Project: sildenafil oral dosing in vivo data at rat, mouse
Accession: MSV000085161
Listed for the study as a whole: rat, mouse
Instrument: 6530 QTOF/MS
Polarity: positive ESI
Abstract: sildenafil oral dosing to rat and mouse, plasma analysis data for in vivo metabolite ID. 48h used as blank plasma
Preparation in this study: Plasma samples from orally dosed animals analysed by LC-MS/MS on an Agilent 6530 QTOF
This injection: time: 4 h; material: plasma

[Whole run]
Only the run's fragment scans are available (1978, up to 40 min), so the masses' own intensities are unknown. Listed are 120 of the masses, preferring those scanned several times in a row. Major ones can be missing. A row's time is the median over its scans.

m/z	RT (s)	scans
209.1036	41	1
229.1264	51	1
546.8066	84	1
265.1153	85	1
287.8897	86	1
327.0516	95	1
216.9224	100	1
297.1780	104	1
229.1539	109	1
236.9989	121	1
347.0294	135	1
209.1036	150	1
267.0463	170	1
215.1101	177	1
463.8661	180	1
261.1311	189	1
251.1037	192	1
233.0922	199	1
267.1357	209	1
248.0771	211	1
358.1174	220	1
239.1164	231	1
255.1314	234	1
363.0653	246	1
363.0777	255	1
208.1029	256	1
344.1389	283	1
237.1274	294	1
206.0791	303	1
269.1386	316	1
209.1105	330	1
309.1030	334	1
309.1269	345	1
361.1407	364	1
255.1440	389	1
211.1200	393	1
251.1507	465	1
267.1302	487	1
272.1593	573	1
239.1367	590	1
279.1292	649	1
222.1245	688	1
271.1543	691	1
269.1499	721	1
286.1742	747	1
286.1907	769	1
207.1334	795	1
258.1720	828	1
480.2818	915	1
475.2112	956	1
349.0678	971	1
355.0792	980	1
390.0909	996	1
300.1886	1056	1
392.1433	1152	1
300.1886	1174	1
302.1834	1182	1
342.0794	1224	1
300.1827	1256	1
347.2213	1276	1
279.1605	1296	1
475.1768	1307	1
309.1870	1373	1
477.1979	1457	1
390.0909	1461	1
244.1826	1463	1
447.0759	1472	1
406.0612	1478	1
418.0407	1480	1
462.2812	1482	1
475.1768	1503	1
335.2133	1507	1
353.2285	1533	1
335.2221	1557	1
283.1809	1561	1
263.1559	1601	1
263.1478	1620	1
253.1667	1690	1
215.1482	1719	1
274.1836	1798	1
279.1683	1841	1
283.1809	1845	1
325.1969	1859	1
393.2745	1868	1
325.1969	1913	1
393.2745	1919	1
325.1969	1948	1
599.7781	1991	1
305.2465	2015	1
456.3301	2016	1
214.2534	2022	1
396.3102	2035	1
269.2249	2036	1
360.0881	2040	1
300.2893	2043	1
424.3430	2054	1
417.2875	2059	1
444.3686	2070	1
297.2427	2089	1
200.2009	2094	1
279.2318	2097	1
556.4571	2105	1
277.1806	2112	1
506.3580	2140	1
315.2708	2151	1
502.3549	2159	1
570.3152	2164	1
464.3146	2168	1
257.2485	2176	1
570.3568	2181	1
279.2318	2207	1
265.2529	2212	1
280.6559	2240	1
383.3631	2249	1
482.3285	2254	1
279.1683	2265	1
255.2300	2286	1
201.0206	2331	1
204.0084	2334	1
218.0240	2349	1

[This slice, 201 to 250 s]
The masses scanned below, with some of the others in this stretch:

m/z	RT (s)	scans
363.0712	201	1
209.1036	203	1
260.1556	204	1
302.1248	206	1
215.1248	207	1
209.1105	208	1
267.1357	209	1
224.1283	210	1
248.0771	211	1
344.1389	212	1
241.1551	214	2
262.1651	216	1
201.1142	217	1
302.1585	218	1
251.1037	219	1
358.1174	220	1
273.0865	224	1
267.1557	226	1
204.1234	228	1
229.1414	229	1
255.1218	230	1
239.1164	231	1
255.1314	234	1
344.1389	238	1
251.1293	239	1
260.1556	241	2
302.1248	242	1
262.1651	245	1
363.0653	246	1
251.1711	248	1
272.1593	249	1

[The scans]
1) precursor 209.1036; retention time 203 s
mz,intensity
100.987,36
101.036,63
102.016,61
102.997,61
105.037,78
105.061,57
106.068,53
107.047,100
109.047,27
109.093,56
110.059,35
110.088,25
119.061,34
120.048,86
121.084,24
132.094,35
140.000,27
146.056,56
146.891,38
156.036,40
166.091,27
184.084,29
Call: Not annotated.

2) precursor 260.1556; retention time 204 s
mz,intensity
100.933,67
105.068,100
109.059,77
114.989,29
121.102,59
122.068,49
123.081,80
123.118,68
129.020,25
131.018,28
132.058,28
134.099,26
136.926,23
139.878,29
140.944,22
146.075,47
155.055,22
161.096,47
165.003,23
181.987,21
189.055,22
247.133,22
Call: Unknown.

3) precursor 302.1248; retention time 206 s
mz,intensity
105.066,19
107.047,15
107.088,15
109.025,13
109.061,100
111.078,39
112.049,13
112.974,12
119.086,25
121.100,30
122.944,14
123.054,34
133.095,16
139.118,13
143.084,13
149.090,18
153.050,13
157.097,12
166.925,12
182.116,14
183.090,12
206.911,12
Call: Low-mass fragments fit 119.086 C9H11+, 105.066 C3H9N2O2+.

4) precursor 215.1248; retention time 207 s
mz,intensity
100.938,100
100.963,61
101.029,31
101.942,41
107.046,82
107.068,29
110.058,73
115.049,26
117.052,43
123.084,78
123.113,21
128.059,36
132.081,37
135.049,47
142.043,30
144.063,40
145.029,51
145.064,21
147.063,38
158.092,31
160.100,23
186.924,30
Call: Losses from the precursor: C5H8 to 147.063. Low-mass fragments fit 132.081 C9H10N+.

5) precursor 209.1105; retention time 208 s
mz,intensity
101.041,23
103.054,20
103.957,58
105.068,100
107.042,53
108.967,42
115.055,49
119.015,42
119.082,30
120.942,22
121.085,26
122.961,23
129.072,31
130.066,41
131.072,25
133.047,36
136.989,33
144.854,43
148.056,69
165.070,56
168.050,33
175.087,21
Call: Low-mass fragments fit 103.054 C8H7+.

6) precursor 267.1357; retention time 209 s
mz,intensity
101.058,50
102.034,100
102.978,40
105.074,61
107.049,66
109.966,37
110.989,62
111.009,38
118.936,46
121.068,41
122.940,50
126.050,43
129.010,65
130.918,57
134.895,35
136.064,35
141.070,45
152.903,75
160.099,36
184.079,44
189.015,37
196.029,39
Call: Low-mass fragments fit 141.070 C11H9+, 107.049 C7H7O+, 102.034 C7H4N+.

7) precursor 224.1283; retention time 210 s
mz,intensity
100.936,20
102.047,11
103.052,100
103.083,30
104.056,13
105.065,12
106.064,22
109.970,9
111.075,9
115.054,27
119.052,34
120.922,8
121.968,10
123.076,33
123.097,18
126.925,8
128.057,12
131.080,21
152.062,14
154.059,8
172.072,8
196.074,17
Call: Ion formula probably C12H18NO3+. Some main peaks are unassigned, so the spectrum may be mixed.

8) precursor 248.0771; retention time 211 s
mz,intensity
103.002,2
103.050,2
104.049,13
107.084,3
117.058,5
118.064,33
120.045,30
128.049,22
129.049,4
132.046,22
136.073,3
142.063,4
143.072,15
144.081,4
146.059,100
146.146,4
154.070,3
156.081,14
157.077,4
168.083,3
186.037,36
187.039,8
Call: Not annotated.

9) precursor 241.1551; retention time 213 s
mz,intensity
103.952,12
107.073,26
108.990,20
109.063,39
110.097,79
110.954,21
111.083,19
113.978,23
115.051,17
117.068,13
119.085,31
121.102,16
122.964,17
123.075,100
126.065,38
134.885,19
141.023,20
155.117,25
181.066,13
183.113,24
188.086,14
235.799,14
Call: Ion formula probably C12H21N2O3+. This ion alone may not settle the call.

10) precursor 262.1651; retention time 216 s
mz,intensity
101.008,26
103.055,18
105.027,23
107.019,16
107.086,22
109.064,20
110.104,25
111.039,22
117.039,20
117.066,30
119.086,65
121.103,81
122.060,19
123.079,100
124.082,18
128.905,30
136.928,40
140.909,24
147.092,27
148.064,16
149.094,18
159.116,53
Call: Ion formula probably C12H24NO5+. Some main peaks are unassigned, so the spectrum may be mixed.

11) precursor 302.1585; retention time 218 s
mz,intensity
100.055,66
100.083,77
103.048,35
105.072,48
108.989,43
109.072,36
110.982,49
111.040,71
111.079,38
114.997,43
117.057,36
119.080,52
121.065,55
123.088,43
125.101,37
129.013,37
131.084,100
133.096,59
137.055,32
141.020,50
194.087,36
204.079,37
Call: Low-mass fragments fit 121.065 C8H9O+.

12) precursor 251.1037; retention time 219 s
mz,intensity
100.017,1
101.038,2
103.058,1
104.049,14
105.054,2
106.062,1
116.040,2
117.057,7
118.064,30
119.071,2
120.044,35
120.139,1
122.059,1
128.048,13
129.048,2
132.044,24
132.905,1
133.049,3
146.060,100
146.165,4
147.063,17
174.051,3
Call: Likely formula C12H14N2O4 ([M+H]+, ion C12H15N2O4+).
Peaks:
  104.049: C7H6N+
  118.064: C8H8N+
  120.044: C7H6NO+
  132.044: C8H6NO+
  146.060: C9H8NO+

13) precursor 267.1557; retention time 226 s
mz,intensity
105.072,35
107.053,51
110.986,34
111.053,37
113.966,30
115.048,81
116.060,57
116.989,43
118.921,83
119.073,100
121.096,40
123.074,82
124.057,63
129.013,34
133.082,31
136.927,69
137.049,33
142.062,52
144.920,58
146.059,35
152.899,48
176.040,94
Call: Low-mass fragments fit 142.062 C5H8N3O2+.

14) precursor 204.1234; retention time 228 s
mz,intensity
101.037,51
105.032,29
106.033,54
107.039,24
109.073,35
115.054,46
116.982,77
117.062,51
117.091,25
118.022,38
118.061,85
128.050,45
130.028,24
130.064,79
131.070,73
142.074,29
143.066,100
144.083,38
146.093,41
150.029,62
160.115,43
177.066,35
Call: Low-mass fragments fit 146.093 C5H12N3O2+, 117.091 C6H13O2+.

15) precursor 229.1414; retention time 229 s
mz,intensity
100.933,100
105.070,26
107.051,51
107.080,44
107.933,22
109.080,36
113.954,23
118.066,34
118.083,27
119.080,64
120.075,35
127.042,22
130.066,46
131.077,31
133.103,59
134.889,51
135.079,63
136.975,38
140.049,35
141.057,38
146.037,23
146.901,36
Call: Ion formula probably C10H22NaO4+. This ion alone may not settle the call. Some main peaks are unassigned, so the spectrum may be mixed.

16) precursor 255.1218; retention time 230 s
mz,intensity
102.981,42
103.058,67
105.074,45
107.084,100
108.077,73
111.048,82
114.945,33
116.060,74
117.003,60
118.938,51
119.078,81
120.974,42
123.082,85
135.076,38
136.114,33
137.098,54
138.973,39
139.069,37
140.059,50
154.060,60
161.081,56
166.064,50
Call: Low-mass fragments fit 161.081 C7H13O4+.

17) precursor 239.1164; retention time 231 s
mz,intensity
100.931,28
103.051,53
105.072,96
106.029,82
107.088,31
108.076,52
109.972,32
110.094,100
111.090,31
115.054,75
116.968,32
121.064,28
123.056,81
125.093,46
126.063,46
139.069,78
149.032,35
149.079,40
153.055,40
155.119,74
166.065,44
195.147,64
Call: Low-mass fragments fit 123.056 C6H7N2O+, 115.054 C9H7+.

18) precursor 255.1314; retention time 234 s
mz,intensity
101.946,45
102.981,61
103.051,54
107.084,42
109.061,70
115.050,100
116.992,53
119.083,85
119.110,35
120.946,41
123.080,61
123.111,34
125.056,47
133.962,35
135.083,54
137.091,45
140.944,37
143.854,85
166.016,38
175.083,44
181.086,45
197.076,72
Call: Low-mass fragments fit 115.050 C4H7N2O2+.

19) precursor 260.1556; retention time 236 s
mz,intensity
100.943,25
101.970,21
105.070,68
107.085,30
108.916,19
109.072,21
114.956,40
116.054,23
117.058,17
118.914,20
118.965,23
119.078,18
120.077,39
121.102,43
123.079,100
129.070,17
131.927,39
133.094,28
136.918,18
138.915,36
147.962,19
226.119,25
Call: Unknown.

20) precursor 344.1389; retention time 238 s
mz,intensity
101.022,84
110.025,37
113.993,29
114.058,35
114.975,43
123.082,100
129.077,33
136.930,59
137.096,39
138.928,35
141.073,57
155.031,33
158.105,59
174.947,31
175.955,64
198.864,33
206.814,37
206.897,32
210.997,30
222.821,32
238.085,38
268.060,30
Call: Low-mass fragments fit 137.096 C9H13O+.

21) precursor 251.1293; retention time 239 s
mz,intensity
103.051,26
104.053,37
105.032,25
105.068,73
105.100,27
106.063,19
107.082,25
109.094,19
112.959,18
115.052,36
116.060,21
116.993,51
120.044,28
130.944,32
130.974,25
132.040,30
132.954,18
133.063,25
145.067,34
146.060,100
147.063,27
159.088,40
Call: Unassigned.

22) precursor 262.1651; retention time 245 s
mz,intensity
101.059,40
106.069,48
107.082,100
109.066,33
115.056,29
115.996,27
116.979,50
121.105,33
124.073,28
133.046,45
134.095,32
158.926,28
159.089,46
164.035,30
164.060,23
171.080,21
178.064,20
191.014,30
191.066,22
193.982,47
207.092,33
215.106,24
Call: Ion formula probably C12H24NO5+. This ion alone may not settle the call. Some main peaks are unassigned, so the spectrum may be mixed.

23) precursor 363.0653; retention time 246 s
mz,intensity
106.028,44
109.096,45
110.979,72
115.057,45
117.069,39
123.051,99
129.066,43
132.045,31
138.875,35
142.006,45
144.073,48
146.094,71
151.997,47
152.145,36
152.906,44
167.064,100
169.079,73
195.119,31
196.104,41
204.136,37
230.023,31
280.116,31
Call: Low-mass fragments fit 129.066 C5H9N2O2+, 106.028 C6H4NO+.

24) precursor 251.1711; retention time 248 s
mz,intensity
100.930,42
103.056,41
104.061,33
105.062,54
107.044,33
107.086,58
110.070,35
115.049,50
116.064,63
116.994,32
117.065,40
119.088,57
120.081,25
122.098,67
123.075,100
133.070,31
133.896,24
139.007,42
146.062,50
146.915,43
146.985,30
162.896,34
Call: Unassigned.

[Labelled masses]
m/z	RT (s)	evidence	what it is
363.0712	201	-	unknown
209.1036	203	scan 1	unknown
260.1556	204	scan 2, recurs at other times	unknown (perhaps background, or a peak's tail)
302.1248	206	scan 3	unknown
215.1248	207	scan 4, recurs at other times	unknown (perhaps background, or a peak's tail)
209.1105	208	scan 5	unknown
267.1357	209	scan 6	unknown
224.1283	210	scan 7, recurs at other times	tentatively C12H18NO3+ (the spectrum may be mixed) (perhaps background, or a peak's tail)
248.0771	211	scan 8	unknown
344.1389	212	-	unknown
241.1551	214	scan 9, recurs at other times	tentatively C12H21N2O3+ (perhaps background, or a peak's tail)
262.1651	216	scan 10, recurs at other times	tentatively C12H24NO5+ (the spectrum may be mixed) (perhaps background, or a peak's tail)
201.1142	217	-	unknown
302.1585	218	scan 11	unknown
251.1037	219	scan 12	probably C12H14N2O4 [M+H]+
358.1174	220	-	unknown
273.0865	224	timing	probably [M+Na]+ of the molecule that gives 251.1037 (C12H14N2O4)
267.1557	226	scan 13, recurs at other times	unknown (perhaps background, or a peak's tail)
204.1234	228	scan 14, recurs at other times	unknown (perhaps background, or a peak's tail)
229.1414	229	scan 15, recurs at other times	tentatively C10H22NaO4+ (the spectrum may be mixed) (perhaps background, or a peak's tail)
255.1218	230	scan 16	unknown
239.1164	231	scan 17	unknown
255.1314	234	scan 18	unknown
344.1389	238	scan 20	unknown
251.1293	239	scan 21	unknown
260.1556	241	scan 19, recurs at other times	unknown (perhaps background, or a peak's tail)
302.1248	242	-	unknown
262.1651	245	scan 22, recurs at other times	tentatively C12H24NO5+ (the spectrum may be mixed) (perhaps background, or a peak's tail)
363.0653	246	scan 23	unknown
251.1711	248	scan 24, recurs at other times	unknown (perhaps background, or a peak's tail)
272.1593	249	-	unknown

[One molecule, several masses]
- At 219 s, 2 masses probably come from one molecule, C12H14N2O4: 251.1037 [M+H]+ and 273.0865 [M+Na]+.